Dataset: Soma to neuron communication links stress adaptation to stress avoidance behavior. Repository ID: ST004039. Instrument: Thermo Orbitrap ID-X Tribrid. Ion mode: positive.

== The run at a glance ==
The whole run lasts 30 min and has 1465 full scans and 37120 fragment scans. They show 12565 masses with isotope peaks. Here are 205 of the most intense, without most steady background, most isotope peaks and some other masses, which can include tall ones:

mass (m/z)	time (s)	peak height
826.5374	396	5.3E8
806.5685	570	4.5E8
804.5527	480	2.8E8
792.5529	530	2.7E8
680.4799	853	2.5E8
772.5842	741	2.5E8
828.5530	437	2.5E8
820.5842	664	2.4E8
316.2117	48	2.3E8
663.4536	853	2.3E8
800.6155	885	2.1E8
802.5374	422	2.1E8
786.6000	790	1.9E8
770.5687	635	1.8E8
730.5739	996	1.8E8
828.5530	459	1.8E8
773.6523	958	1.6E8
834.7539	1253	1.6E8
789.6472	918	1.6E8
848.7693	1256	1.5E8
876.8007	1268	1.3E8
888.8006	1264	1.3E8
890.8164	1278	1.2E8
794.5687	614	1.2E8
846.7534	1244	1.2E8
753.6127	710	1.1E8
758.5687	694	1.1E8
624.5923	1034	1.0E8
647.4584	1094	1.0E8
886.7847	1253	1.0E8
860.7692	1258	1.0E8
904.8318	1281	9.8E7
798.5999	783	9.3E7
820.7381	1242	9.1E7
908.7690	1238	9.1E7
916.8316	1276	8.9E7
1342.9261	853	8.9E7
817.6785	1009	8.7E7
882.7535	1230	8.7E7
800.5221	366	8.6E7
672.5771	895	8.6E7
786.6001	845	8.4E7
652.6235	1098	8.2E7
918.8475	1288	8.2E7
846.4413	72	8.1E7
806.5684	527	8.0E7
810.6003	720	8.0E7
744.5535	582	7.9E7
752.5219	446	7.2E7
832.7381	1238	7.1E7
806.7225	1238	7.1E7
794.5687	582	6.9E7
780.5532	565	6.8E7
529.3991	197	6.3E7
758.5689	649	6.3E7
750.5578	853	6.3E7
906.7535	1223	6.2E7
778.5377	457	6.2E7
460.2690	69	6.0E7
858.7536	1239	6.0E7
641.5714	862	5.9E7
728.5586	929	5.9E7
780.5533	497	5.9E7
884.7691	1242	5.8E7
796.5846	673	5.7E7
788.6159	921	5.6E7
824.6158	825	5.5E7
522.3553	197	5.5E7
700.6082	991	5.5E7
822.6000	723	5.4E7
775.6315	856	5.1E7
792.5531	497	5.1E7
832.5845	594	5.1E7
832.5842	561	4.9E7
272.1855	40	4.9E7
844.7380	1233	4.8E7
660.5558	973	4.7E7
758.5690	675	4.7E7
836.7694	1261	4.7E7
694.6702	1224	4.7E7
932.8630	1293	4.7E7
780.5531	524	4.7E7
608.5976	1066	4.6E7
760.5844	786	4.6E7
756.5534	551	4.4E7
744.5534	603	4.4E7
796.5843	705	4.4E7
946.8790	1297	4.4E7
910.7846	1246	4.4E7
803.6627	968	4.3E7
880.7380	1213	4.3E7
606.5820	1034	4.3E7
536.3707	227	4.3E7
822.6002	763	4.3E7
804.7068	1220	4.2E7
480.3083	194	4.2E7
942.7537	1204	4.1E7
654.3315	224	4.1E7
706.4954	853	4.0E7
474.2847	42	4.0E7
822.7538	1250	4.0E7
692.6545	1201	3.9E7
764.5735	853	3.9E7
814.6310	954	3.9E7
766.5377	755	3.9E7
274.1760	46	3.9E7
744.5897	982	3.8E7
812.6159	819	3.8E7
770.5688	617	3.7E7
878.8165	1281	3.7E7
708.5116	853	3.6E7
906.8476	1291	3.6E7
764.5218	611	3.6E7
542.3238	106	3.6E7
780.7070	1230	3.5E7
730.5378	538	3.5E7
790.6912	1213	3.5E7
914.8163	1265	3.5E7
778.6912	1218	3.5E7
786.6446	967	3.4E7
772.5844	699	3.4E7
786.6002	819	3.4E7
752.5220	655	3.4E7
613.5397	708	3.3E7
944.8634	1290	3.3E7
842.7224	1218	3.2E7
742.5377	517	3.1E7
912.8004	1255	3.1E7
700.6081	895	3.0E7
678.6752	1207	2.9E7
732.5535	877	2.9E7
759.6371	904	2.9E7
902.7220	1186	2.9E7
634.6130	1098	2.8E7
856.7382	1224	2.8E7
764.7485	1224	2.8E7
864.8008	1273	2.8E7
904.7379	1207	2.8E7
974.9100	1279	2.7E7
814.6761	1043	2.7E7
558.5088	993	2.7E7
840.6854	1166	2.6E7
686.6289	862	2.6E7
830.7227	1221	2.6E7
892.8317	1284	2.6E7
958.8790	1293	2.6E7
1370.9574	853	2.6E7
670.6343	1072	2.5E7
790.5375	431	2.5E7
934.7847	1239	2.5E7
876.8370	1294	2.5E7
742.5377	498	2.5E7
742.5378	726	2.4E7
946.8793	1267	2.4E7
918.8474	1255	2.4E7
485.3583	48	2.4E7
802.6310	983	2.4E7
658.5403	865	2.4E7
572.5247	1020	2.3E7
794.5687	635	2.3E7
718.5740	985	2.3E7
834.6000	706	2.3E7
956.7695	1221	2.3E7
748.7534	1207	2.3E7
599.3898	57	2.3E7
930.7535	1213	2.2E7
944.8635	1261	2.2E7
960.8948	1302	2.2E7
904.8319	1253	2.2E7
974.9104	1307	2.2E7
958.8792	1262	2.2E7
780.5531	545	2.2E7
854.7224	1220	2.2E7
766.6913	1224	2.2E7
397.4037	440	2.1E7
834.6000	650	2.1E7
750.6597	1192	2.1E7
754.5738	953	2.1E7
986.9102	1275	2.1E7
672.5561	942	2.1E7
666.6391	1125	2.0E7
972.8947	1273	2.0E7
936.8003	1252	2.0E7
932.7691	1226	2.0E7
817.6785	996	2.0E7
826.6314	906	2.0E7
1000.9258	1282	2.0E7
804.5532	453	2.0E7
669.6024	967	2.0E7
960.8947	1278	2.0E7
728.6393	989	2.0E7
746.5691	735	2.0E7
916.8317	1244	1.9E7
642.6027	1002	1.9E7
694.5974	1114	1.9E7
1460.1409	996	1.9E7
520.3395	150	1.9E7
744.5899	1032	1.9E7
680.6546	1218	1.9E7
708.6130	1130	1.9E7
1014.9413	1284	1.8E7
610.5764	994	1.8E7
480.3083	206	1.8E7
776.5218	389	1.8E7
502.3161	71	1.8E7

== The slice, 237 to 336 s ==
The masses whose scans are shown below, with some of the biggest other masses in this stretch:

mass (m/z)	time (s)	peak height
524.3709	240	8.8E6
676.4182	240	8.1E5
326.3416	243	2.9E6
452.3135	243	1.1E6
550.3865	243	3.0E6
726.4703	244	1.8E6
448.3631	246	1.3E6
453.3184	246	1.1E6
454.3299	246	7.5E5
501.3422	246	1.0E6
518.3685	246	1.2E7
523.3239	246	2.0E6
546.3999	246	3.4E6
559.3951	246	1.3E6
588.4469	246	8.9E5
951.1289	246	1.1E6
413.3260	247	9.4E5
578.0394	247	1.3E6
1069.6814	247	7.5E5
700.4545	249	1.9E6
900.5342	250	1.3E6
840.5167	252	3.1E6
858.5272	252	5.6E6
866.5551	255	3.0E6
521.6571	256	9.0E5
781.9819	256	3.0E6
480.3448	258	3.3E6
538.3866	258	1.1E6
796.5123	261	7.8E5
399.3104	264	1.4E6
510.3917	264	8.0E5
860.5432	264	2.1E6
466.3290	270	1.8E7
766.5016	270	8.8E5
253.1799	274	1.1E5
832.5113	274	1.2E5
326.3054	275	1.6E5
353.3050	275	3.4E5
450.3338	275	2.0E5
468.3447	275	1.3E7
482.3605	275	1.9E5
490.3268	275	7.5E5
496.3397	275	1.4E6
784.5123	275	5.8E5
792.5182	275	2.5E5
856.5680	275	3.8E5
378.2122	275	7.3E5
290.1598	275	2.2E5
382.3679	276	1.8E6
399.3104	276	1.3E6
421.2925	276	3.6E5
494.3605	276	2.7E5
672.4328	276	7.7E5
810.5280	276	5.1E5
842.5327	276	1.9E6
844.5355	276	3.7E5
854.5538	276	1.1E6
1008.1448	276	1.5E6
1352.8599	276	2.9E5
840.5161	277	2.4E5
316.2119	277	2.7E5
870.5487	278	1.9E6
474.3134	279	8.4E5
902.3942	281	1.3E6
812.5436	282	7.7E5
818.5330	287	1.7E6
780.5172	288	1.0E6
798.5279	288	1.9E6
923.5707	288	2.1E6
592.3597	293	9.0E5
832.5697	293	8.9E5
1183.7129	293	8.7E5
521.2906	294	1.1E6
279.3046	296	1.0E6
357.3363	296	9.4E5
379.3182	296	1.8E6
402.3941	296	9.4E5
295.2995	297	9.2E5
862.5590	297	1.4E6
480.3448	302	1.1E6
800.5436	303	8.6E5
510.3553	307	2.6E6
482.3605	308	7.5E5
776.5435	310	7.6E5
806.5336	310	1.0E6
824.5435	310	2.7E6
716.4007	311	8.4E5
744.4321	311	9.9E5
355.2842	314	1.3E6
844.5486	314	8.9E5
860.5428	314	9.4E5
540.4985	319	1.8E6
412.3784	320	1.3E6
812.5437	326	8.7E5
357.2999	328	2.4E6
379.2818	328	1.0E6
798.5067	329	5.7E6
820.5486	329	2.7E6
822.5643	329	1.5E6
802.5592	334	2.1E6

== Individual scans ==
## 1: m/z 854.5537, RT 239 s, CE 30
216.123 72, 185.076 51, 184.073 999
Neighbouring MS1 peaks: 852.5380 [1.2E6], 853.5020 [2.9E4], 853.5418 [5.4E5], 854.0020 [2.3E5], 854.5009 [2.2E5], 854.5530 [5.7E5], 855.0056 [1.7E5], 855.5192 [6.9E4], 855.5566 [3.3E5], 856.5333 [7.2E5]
Ion formula probably C46H81NO11P+. (p = 0.72) The spectrum may be mixed.
Peaks: 184.073 = C5H15NO4P+ | 216.123 = C10H18NO4+

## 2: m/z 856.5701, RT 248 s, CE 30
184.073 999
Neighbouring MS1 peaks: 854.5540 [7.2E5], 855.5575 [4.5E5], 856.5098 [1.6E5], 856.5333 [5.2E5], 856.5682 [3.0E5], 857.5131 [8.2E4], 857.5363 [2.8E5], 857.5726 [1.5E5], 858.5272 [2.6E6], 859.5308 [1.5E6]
Ion formula probably C46H83NO11P+. (p = 0.64) The spectrum may be mixed.
Peaks: 184.073 = C5H15NO4P+

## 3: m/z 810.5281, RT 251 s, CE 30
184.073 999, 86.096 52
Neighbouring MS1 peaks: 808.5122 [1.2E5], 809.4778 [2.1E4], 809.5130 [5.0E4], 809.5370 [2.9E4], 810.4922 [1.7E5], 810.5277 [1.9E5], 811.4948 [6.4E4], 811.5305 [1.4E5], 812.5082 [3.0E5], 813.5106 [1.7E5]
C44H77NO10P+; most likely C44H76NO10P as [M+H]+. No structure assigned. (p = 0.89). Likely class: Glycerophospholipids.
Candidates, with the chance of each: CCCCCCCCCCCCCCCC(=O)OCC(COP(=O)([O-])OCC[N+](C)(C)C)OC(=O)CCCC=CCC1C=CC(=O)C1=CC1OC1CCCCC as [M+H]+ (4%) | CCCCCC=CC=CC(=O)CCCCCCCC(=O)OC(COC(=O)CCCCCCCCc1oc(CCC)c(C)c1C)COP(=O)(O)OCC[N+](C)(C)C as [M+H]+ (3%) | CCC=CCC(O)C=CC=CCCCCCCCC(=O)OC(COC(=O)CCCCCCCCc1oc(CCC)c(C)c1C)COP(=O)(O)OCC[N+](C)(C)C as [M+H]+ (3%) | CCC=CCC(O)C=CC=CCCCCCCCC(=O)OCC(COP(=O)(O)OCC[N+](C)(C)C)OC(=O)CCCCCCCCc1oc(CCC)c(C)c1C as [M+H]+ (3%) | something else (87%)
Peaks: 86.096 = C5H12N+ | 184.073 = C5H15NO4P+

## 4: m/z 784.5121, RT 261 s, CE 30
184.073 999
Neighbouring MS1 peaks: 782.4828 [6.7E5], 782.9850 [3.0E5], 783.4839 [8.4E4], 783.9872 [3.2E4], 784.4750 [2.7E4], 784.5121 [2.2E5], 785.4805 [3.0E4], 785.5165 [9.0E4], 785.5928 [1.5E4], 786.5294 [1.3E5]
A weak lead: PC 34:5;O2, C42H74NO10P, [M+H]+. (p = 0.62).
Peaks: 184.073 = C5H15NO4P+

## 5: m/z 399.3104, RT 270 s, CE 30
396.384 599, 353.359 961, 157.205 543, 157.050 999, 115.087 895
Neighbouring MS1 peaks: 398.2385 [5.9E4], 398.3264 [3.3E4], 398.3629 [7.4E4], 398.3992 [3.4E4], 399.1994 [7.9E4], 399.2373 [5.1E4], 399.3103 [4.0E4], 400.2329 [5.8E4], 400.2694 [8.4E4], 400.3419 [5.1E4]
The ion is C23H43O5+. A better scan would help confirm this. Some main peaks are unassigned, so the spectrum may be mixed. The spectrum may be mixed.

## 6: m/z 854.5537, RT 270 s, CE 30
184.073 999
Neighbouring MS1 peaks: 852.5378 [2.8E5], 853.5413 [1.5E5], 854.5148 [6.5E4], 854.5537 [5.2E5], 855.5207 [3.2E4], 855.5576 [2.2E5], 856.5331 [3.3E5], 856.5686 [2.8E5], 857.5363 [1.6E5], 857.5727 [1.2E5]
Ion formula probably C46H81NO11P+. (p = 0.72).
Peaks: 184.073 = C5H15NO4P+

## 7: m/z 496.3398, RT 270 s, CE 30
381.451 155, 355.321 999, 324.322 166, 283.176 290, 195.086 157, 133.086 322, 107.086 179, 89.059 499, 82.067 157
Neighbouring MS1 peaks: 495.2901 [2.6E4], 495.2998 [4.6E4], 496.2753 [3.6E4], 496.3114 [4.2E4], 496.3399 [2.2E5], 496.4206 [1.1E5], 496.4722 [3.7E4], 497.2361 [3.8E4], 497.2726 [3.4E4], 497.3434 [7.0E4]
The ion is C24H51NO7P+. (p = 1.00). Likely class: Glycerophospholipids.
Peaks: 107.086 = C8H11+ | 355.321 = C22H43O3+ loss of C2H8NO4P

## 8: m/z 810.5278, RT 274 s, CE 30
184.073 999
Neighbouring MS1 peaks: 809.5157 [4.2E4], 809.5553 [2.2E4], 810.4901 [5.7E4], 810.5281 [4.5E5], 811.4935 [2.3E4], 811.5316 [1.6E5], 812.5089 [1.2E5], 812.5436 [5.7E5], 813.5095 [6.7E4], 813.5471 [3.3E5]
C44H77NO10P+; most likely C44H76NO10P as [M+H]+. No structure assigned. (p = 0.89). Likely class: Glycerophospholipids.
Candidates, with the chance of each: CCCCCCCCCCCCCCCC(=O)OCC(COP(=O)([O-])OCC[N+](C)(C)C)OC(=O)CCCC=CCC1C=CC(=O)C1=CC1OC1CCCCC as [M+H]+ (4%) | CCCCCC=CC=CC(=O)CCCCCCCC(=O)OC(COC(=O)CCCCCCCCc1oc(CCC)c(C)c1C)COP(=O)(O)OCC[N+](C)(C)C as [M+H]+ (3%) | CCC=CCC(O)C=CC=CCCCCCCCC(=O)OC(COC(=O)CCCCCCCCc1oc(CCC)c(C)c1C)COP(=O)(O)OCC[N+](C)(C)C as [M+H]+ (3%) | CCC=CCC(O)C=CC=CCCCCCCCC(=O)OCC(COP(=O)(O)OCC[N+](C)(C)C)OC(=O)CCCCCCCCc1oc(CCC)c(C)c1C as [M+H]+ (3%) | something else (87%)
Peaks: 184.073 = C5H15NO4P+

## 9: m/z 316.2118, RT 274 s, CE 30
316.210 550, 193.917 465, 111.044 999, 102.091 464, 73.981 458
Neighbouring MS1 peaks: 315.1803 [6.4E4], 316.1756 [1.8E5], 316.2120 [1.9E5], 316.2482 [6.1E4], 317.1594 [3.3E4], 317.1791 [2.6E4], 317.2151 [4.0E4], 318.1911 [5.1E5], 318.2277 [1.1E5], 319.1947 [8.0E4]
Ion formula probably C16H30NO5+. (p = 0.88) The spectrum may be mixed.
Peaks: 102.091 = C5H12NO+ | 111.044 = C6H7O2+ | 316.210 = C16H30NO5+ (precursor)

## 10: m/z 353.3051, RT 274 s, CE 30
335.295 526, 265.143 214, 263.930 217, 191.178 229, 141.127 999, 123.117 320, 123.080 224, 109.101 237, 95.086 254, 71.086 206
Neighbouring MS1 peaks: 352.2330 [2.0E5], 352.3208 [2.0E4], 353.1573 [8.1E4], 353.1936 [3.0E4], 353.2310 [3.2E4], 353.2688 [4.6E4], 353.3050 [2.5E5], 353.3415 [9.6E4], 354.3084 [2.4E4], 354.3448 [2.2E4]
Ion formula probably C22H41O3+. (p = 0.72) The spectrum may be mixed.
Peaks: 71.086 = C5H11+ | 95.086 = C7H11+ | 109.101 = C8H13+ | 123.080 = C8H11O+ | 123.117 = C9H15+ | 141.127 = C9H17O+

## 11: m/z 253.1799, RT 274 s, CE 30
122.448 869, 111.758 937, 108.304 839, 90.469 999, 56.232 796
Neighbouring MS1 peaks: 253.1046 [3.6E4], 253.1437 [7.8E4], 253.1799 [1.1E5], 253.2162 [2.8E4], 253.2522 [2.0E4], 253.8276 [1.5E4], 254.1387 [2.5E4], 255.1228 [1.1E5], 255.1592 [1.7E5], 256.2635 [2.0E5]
Ion formula probably C15H25O3+. A better scan would help confirm this. Some main peaks are unassigned, so the spectrum may be mixed. The spectrum may be mixed.

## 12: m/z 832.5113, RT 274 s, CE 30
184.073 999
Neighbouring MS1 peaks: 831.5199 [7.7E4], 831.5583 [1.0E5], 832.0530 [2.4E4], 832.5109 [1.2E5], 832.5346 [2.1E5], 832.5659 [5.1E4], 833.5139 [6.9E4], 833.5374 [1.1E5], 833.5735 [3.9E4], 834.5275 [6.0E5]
Ion formula probably C44H76NNaO10P+. This ion alone may not settle the call. (p = 0.65) The spectrum may be mixed.

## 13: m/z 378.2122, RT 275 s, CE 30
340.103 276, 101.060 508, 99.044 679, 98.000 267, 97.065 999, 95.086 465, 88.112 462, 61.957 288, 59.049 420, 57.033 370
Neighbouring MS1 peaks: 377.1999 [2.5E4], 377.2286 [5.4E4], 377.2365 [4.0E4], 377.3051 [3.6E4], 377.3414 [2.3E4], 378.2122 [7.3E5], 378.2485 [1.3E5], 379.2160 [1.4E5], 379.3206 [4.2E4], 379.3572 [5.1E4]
The ion is C17H32NO8+. A better scan would help confirm this. (p = 0.96).
Peaks: 57.033 = C3H5O+ | 59.049 = C3H7O+ | 95.086 = C7H11+ | 97.065 = C6H9O+ | 98.000 = C4H2O3+• | 99.044 = C5H7O2+ | 101.060 = C5H9O2+

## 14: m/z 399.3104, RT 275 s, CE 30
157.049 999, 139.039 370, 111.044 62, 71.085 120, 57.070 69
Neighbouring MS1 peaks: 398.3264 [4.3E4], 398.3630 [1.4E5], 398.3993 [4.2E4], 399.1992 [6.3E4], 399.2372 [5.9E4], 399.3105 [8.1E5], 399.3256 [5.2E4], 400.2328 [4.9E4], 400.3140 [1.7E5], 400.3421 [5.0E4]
C23H43O5+; most likely C23H42O5 as [M+H]+. No structure assigned. (p = 0.72). Likely class: Fatty Acyls.
Peaks: 57.070 = C4H9+ | 71.085 = C5H11+ | 111.044 = C6H7O2+ | 139.039 = C7H7O3+ | 157.049 = C7H9O4+

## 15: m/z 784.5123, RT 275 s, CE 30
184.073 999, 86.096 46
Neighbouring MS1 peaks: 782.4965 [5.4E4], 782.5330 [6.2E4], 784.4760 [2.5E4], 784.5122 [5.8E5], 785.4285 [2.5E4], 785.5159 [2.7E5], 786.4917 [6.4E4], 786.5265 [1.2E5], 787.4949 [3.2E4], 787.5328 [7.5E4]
A weak lead: PC 34:5;O2, C42H74NO10P, [M+H]+. (p = 0.62).
Peaks: 86.096 = C5H12N+ | 184.073 = C5H15NO4P+

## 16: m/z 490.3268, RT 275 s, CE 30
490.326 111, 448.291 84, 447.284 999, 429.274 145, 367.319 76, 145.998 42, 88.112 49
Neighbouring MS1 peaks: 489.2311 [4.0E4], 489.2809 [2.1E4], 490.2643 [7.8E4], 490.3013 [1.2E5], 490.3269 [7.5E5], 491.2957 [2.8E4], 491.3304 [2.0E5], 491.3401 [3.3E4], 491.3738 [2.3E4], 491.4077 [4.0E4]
Likely the lipid LPE O-18:0 (C23H50NO6P, [M+Na]+). (p = 0.82).
Peaks: 88.112 = C5H14N+ | 145.998 = C2H6NNaO3P+ | 429.274 = C21H43NaO5P+ loss of C2H7NO | 447.284 = C21H45NaO6P+ loss of C2H5N | 490.326 = C23H50NNaO6P+ (precursor)

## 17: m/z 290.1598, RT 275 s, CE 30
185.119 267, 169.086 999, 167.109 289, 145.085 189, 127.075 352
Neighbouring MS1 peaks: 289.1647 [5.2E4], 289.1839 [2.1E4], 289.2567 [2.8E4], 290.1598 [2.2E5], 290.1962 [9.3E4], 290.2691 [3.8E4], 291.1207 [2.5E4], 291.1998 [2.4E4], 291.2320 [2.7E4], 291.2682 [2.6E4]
Ion formula probably C13H24NO6+. (p = 0.52).
Peaks: 127.075 = C7H11O2+ loss of C6H13NO4 | 145.085 = C7H13O3+ loss of C6H11NO3 | 169.086 = C9H13O3+ loss of C4H11NO3

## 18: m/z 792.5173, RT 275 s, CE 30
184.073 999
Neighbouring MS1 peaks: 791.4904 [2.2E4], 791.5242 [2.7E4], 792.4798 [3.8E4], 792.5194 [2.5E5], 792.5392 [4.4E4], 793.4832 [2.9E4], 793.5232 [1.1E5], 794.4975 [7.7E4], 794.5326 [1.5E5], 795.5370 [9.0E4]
A weak lead: PC 36:7;O, C44H74NO9P, [M+H]+. (p = 0.67).
Peaks: 184.073 = C5H15NO4P+

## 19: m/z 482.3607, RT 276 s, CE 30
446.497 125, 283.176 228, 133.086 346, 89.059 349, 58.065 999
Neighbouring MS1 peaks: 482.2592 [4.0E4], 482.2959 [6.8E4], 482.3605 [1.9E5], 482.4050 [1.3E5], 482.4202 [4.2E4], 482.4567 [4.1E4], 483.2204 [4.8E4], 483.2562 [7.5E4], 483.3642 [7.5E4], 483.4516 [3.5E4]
Ion formula probably C26H53KNO4+. This ion alone may not settle the call. (p = 0.84) The spectrum may be mixed.
Peaks: 58.065 = C3H8N+

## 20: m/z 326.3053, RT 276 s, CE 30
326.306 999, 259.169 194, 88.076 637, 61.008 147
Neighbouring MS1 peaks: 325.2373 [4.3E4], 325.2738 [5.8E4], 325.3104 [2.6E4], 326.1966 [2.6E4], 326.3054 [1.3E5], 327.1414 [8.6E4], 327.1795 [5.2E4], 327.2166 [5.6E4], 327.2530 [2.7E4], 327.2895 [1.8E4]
The ion is C20H40NO2+. (p = 0.98).
Candidates, with the chance of each: 1-morpholin-4-ylhexadecan-1-one, CCCCCCCCCCCCCCCC(=O)N1CCOCC1 as [M+H]+ (7%) | N,N-bis(2-hydroxyethyl)hexadecanamide, CCCCCCCCCCCCCCCC(=O)N(CCO)CCO as [M+H-H2O]+ (4%) | something else (89%)
Peaks: 88.076 = C4H10NO+ | 326.306 = C20H40NO2+ (precursor)

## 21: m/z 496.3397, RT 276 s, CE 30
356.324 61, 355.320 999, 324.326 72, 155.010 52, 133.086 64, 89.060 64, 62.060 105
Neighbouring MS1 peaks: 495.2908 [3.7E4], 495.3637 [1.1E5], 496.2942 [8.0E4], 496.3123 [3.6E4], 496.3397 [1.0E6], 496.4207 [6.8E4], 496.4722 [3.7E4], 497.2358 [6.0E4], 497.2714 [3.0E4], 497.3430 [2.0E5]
[M+H]+ of LPE 19:0, C24H50NO7P (rule-based lipid annotation).
Peaks: 62.060 = C2H8NO+ | 155.010 = C3H8O5P+ | 324.326 = C21H42NO+ loss of C3H9O6P | 355.320 = C22H43O3+ loss of C2H8NO4P

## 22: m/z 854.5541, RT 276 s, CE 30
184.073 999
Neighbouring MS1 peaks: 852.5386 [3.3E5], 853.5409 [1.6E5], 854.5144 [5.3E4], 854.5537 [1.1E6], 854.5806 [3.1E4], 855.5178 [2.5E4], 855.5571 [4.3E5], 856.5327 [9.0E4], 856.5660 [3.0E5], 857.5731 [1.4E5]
Ion formula probably C46H81NO11P+. (p = 0.72).
Peaks: 184.073 = C5H15NO4P+

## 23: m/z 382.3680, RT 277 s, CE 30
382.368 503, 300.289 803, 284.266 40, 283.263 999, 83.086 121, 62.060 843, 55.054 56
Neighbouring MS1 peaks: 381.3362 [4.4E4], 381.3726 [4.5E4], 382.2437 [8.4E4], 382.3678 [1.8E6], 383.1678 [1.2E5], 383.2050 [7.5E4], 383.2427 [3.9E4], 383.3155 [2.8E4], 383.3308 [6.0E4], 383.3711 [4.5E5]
NAE 22:1, C24H47NO2, [M+H]+; N-acylethanolamine by its class-specific fragments.
Peaks: 55.054 = C4H7+ | 62.060 = C2H8NO+ | 83.086 = C6H11+ | 283.263 = C18H35O2+ loss of C6H13N | 300.289 = C18H38NO2+ loss of C6H10 | 382.368 = C24H48NO2+ (precursor)

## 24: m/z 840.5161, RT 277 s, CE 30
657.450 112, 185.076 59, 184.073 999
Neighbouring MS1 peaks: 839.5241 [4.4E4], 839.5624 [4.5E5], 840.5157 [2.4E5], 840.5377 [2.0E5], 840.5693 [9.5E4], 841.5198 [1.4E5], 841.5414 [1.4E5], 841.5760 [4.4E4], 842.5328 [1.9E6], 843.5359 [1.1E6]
Ion formula probably C46H76NNaO9P+. (p = 0.90) Likely class: Glycerophospholipids. This ion alone may not settle the call. The spectrum may be mixed.
Peaks: 657.450 = C43H61O5+

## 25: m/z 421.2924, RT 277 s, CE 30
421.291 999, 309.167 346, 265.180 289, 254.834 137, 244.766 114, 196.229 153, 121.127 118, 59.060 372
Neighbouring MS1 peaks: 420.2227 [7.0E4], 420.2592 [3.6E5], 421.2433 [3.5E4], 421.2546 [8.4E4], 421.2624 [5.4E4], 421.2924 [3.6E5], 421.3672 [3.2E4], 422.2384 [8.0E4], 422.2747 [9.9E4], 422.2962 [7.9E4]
Comes out with scan 14, and together they fit one molecule, C23H42O5, as [M+H]+ there and [M+Na]+ here. The ion is then C23H42NaO5+.

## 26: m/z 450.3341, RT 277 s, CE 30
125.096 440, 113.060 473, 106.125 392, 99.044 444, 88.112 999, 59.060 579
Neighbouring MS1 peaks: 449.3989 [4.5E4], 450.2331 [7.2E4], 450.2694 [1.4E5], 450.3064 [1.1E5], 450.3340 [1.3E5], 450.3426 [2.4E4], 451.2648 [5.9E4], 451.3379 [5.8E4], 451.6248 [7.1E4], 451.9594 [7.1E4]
Ion formula probably C23H49NO5P+. This ion alone may not settle the call. (p = 0.77) The spectrum may be mixed.
Peaks: 88.112 = C5H14N+ | 99.044 = C5H7O2+ | 113.060 = C6H9O2+ | 125.096 = C8H13O+

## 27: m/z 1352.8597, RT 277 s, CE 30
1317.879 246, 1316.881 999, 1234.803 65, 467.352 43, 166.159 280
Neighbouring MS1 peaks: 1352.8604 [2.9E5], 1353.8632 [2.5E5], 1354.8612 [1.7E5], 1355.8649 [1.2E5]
Neutral losses: HCl to 1316.881. Fragments with one fitting formula: 166.159 C11H20N+. No formula scored well. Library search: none.

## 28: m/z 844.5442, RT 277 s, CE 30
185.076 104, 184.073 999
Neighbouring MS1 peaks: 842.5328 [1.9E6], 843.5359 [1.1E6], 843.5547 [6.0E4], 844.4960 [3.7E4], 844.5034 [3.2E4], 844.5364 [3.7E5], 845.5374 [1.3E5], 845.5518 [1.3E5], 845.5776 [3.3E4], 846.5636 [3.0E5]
Ion formula probably C46H80NNaO9P+. This ion alone may not settle the call. (p = 0.72)

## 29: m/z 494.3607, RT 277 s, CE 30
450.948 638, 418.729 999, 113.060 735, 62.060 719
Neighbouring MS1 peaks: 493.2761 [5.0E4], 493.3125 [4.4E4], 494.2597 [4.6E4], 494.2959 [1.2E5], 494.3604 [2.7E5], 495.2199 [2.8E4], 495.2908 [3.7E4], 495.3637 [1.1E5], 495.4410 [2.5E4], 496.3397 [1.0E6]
Ion formula probably C27H53KNO4+. This ion alone may not settle the call. Some main peaks are unassigned, so the spectrum may be mixed.

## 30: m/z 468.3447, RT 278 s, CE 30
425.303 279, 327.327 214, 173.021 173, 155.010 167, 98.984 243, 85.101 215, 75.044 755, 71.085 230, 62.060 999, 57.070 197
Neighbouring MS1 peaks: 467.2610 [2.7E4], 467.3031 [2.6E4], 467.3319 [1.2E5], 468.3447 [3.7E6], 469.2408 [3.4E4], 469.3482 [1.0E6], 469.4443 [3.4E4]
Comes out with scan 16, and together they fit one molecule, C23H50NO6P, as [M+Na]+ there and [M+H]+ here. A weak lead: LPE O-18:0, C23H50NO6P, [M+H]+. (p = 0.70).
Peaks: 57.070 = C4H9+ | 62.060 = C2H8NO+ | 71.085 = C5H11+ | 75.044 = C3H7O2+ | 85.101 = C6H13+ | 98.984 = H4O4P+ | 155.010 = C3H8O5P+ | 173.021 = C3H10O6P+

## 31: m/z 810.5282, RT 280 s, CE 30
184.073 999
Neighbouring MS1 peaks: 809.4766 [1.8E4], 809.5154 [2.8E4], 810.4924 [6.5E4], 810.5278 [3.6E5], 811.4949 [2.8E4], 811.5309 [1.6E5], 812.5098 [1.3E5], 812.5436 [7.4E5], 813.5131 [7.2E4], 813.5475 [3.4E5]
C44H77NO10P+; most likely C44H76NO10P as [M+H]+. No structure assigned. (p = 0.89). Likely class: Glycerophospholipids.
Candidates, with the chance of each: CCCCCCCCCCCCCCCC(=O)OCC(COP(=O)([O-])OCC[N+](C)(C)C)OC(=O)CCCC=CCC1C=CC(=O)C1=CC1OC1CCCCC as [M+H]+ (4%) | CCCCCC=CC=CC(=O)CCCCCCCC(=O)OC(COC(=O)CCCCCCCCc1oc(CCC)c(C)c1C)COP(=O)(O)OCC[N+](C)(C)C as [M+H]+ (3%) | CCC=CCC(O)C=CC=CCCCCCCCC(=O)OC(COC(=O)CCCCCCCCc1oc(CCC)c(C)c1C)COP(=O)(O)OCC[N+](C)(C)C as [M+H]+ (3%) | CCC=CCC(O)C=CC=CCCCCCCCC(=O)OCC(COP(=O)(O)OCC[N+](C)(C)C)OC(=O)CCCCCCCCc1oc(CCC)c(C)c1C as [M+H]+ (3%) | something else (87%)
Peaks: 184.073 = C5H15NO4P+

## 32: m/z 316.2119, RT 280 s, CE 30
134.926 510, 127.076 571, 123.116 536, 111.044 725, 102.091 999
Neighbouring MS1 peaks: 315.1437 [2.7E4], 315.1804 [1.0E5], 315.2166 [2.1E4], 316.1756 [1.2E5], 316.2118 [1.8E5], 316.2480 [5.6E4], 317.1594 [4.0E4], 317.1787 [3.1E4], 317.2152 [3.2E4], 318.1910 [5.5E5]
The ion is C16H30NO5+. (p = 0.95).
Peaks: 102.091 = C5H12NO+ | 111.044 = C6H7O2+ | 123.116 = C9H15+ loss of C7H15NO5 | 127.076 = C7H11O2+ loss of C9H19NO3

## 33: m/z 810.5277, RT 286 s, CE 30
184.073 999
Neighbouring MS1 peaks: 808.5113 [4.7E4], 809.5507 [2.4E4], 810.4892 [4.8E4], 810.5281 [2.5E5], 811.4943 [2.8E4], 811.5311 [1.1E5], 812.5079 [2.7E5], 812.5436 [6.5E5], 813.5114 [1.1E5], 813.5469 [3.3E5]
The ion is C44H77NO10P+. (p = 1.00). Likely class: Glycerophospholipids.
Candidates, with the chance of each: CCCCCCCCCCCCCCCC(=O)OCC(COP(=O)([O-])OCC[N+](C)(C)C)OC(=O)CCCC=CCC1C=CC(=O)C1=CC1OC1CCCCC as [M+H]+ (10%) | CCCCCC(=O)C=CC=CCCCCCCCC(=O)OCC(COP(=O)(O)OCC[N+](C)(C)C)OC(=O)CCCCCCCCc1oc(CCC)c(C)c1C as [M+H]+ (9%) | CCC=CCC(O)C=CC=CCCCCCCCC(=O)OC(COC(=O)CCCCCCCCc1oc(CCC)c(C)c1C)COP(=O)(O)OCC[N+](C)(C)C as [M+H]+ (7%) | CCC=CCC=CC=CC(O)CCCCCCCC(=O)OC(COC(=O)CCCCCCCCc1oc(CCC)c(C)c1C)COP(=O)(O)OCC[N+](C)(C)C as [M+H]+ (7%) | CCCCCC=CC=CC(=O)CCCCCCCC(=O)OCC(COP(=O)(O)OCC[N+](C)(C)C)OC(=O)CCCCCCCCc1oc(CCC)c(C)c1C as [M+H]+ (7%) | something else (60%)
Peaks: 184.073 = C5H15NO4P+

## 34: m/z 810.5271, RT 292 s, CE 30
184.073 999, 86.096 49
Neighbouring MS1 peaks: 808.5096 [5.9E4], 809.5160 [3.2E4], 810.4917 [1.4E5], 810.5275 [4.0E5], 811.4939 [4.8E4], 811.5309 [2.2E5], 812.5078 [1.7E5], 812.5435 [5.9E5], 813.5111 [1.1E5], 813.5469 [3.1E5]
C44H77NO10P+; most likely C44H76NO10P as [M+H]+. No structure assigned. (p = 0.89). Likely class: Glycerophospholipids.
Candidates, with the chance of each: CCCCCCCCCCCCCCCC(=O)OCC(COP(=O)([O-])OCC[N+](C)(C)C)OC(=O)CCCC=CCC1C=CC(=O)C1=CC1OC1CCCCC as [M+H]+ (4%) | CCCCCC=CC=CC(=O)CCCCCCCC(=O)OC(COC(=O)CCCCCCCCc1oc(CCC)c(C)c1C)COP(=O)(O)OCC[N+](C)(C)C as [M+H]+ (3%) | CCC=CCC(O)C=CC=CCCCCCCCC(=O)OC(COC(=O)CCCCCCCCc1oc(CCC)c(C)c1C)COP(=O)(O)OCC[N+](C)(C)C as [M+H]+ (3%) | CCC=CCC(O)C=CC=CCCCCCCCC(=O)OCC(COP(=O)(O)OCC[N+](C)(C)C)OC(=O)CCCCCCCCc1oc(CCC)c(C)c1C as [M+H]+ (3%) | something else (87%)
Peaks: 86.096 = C5H12N+ | 184.073 = C5H15NO4P+

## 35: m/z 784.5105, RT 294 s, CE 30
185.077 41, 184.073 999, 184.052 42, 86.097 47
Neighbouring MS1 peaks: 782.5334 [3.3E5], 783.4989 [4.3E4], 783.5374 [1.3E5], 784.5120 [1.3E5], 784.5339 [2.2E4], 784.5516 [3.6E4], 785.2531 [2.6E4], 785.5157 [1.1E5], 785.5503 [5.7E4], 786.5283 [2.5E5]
Ion formula probably C40H76NNaO10P+. (p = 0.84). Likely class: Glycerophospholipids. This ion alone may not settle the call.
Peaks: 86.097 = C5H12N+

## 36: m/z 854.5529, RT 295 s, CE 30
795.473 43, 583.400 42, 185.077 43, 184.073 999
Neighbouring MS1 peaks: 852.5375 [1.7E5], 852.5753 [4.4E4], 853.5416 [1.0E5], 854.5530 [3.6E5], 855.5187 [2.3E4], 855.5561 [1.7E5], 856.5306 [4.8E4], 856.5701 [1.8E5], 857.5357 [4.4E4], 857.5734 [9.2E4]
Ion formula probably C46H81NO11P+. (p = 0.72).
Peaks: 184.073 = C5H15NO4P+

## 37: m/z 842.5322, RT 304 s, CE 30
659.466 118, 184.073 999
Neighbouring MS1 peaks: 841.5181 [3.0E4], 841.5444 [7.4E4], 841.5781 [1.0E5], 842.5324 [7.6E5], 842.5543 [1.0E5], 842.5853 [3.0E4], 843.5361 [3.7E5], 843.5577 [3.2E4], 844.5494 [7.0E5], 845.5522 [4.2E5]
The ion is C46H78NNaO9P+. (p = 0.91). Likely class: Glycerophospholipids. This ion alone may not settle the call.
Peaks: 659.466 = C43H63O5+

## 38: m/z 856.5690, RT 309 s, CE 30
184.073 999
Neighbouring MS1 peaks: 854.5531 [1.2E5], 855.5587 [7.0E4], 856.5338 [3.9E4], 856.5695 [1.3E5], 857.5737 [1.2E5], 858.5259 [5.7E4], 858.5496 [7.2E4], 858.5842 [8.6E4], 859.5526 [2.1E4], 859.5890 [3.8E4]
Ion formula probably C46H83NO11P+. A better scan would help confirm this. (p = 0.70).
Peaks: 184.073 = C5H15NO4P+

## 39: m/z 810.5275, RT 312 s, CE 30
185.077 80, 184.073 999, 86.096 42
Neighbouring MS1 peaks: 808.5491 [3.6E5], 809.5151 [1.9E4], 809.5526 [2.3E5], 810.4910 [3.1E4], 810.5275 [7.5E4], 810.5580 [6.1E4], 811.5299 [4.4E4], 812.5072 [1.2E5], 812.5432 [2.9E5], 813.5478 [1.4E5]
Ion formula probably C42H78NNaO10P+. This ion alone may not settle the call. (p = 0.75) The spectrum may be mixed.
Peaks: 86.096 = C5H12N+

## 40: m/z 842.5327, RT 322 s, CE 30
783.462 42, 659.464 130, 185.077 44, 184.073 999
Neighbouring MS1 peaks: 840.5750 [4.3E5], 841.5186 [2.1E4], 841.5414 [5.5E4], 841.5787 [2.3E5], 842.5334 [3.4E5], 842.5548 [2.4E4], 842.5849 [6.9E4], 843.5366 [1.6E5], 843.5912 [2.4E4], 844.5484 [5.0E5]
Ion formula probably C48H77NO9P+. This ion alone may not settle the call. (p = 0.58).
Peaks: 184.073 = C5H15NO4P+

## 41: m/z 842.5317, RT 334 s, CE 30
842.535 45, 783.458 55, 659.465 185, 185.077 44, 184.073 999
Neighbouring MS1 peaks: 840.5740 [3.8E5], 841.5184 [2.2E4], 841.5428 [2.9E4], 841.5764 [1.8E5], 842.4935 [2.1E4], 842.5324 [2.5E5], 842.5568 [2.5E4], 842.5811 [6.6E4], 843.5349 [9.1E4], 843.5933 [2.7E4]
The ion is C46H78NNaO9P+. (p = 0.95). Likely class: Glycerophospholipids. This ion alone may not settle the call.
Peaks: 659.465 = C43H63O5+ | 842.535 = C46H78NNaO9P+ (precursor)

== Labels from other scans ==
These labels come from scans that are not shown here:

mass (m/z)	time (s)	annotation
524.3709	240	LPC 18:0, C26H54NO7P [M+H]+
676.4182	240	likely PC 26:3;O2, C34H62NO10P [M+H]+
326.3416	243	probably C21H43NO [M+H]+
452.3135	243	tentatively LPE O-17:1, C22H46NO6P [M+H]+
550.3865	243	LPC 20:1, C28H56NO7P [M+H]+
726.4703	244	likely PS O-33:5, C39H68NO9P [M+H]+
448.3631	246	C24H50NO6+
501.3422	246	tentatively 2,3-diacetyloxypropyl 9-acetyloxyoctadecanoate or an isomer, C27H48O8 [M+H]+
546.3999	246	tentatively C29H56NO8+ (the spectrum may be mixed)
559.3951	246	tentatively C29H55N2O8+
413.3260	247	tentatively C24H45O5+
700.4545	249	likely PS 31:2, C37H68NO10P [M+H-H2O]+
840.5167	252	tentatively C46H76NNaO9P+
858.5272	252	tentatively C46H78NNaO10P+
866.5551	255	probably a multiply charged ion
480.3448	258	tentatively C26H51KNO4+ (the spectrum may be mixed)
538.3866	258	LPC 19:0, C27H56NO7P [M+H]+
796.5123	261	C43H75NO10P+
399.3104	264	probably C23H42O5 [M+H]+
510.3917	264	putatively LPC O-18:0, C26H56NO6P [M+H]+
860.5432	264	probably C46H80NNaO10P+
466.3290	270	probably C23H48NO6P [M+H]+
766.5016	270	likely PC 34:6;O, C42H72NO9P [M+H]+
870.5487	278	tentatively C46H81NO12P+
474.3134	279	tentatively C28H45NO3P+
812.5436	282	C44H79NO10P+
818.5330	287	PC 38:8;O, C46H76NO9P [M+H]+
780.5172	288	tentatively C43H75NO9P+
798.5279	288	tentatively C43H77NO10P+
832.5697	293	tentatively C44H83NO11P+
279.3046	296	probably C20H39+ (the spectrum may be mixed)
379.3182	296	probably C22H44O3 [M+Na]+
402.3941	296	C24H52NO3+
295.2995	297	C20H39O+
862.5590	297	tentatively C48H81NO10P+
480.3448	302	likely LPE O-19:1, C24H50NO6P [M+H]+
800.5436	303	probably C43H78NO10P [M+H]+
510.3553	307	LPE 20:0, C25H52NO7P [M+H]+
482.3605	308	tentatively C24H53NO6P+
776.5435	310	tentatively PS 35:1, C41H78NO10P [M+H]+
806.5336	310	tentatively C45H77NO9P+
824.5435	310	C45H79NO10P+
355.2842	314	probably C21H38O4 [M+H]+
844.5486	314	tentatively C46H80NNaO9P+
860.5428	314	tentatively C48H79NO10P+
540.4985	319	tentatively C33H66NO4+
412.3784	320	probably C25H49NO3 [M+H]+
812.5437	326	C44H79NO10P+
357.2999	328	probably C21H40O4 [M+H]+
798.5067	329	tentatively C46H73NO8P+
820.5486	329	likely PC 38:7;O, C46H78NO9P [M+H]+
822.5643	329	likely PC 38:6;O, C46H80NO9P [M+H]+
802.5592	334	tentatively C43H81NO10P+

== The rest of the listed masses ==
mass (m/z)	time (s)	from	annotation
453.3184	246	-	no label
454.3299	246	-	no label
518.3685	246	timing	probably [M+NH4]+ of the molecule that gives 501.3422 (C27H48O8)
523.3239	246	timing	probably [M+Na]+ of the molecule that gives 501.3422 (C27H48O8)
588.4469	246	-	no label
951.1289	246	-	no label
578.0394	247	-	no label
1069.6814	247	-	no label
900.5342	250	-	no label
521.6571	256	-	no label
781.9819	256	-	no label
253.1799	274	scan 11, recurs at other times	tentatively C15H25O3+ (the spectrum may be mixed) (perhaps background, or a peak's tail)
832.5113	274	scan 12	tentatively C44H76NNaO10P+ (the spectrum may be mixed)
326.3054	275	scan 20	C20H40NO2+
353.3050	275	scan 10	tentatively C22H41O3+ (the spectrum may be mixed)
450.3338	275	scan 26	tentatively C23H49NO5P+ (the spectrum may be mixed)
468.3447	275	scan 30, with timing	probably [M+H]+ of the molecule that gives 490.3268 (likely LPE O-18:0)
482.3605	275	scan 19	tentatively C26H53KNO4+ (the spectrum may be mixed)
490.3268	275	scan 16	likely LPE O-18:0, C23H50NO6P [M+Na]+
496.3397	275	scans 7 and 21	LPE 19:0, C24H50NO7P [M+H]+
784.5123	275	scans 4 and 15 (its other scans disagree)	tentatively PC 34:5;O2, C42H74NO10P [M+H]+
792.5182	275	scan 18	tentatively PC 36:7;O, C44H74NO9P [M+H]+
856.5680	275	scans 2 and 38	tentatively C46H83NO11P+ (the spectrum may be mixed)
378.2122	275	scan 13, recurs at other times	probably C17H32NO8+ (perhaps background, or a peak's tail)
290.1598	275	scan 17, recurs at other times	tentatively C13H24NO6+ (perhaps background, or a peak's tail)
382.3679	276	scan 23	NAE 22:1, C24H47NO2 [M+H]+
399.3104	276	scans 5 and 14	probably C23H42O5 [M+H]+
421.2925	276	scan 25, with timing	probably [M+Na]+ of the molecule that gives 399.3104 (C23H42O5)
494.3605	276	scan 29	tentatively C27H53KNO4+ (the spectrum may be mixed)
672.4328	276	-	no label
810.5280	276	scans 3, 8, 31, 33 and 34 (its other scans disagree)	probably C44H76NO10P [M+H]+
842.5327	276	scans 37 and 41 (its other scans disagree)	probably C46H78NNaO9P+
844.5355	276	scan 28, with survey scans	probably an isotope peak of 842.5327, and not the ion that its scan alone suggests
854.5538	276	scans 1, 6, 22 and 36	tentatively C46H81NO11P+ (the spectrum may be mixed)
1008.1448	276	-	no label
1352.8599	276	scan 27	no label
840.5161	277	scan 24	tentatively C46H76NNaO9P+ (the spectrum may be mixed)
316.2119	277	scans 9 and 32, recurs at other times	tentatively C16H30NO5+ (the spectrum may be mixed) (perhaps background, or a peak's tail)
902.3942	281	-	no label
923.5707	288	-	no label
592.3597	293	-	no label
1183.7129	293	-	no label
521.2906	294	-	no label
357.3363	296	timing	probably [M+H]+ of the molecule that gives 379.3182 (C22H44O3)
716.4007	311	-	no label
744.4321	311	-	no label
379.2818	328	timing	probably [M+Na]+ of the molecule that gives 357.2999 (C21H40O4)

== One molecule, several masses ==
- At 246 s, 3 masses probably come from one molecule, tentatively 2,3-diacetyloxypropyl 9-acetyloxyoctadecanoate or an isomer (C27H48O8): 501.3422 [M+H]+, 523.3239 [M+Na]+ and 518.3685 [M+NH4]+.
- At 275 s, 2 masses probably come from one molecule, likely LPE O-18:0 (C23H50NO6P): 490.3268 [M+Na]+ and 468.3447 [M+H]+.
- At 276 s, 2 masses probably come from one molecule, C23H42O5: 399.3104 [M+H]+ and 421.2925 [M+Na]+.
- At 296 s, 2 masses probably come from one molecule, C22H44O3: 379.3182 [M+Na]+ and 357.3363 [M+H]+.
- At 328 s, 2 masses probably come from one molecule, C21H40O4: 357.2999 [M+H]+ and 379.2818 [M+Na]+.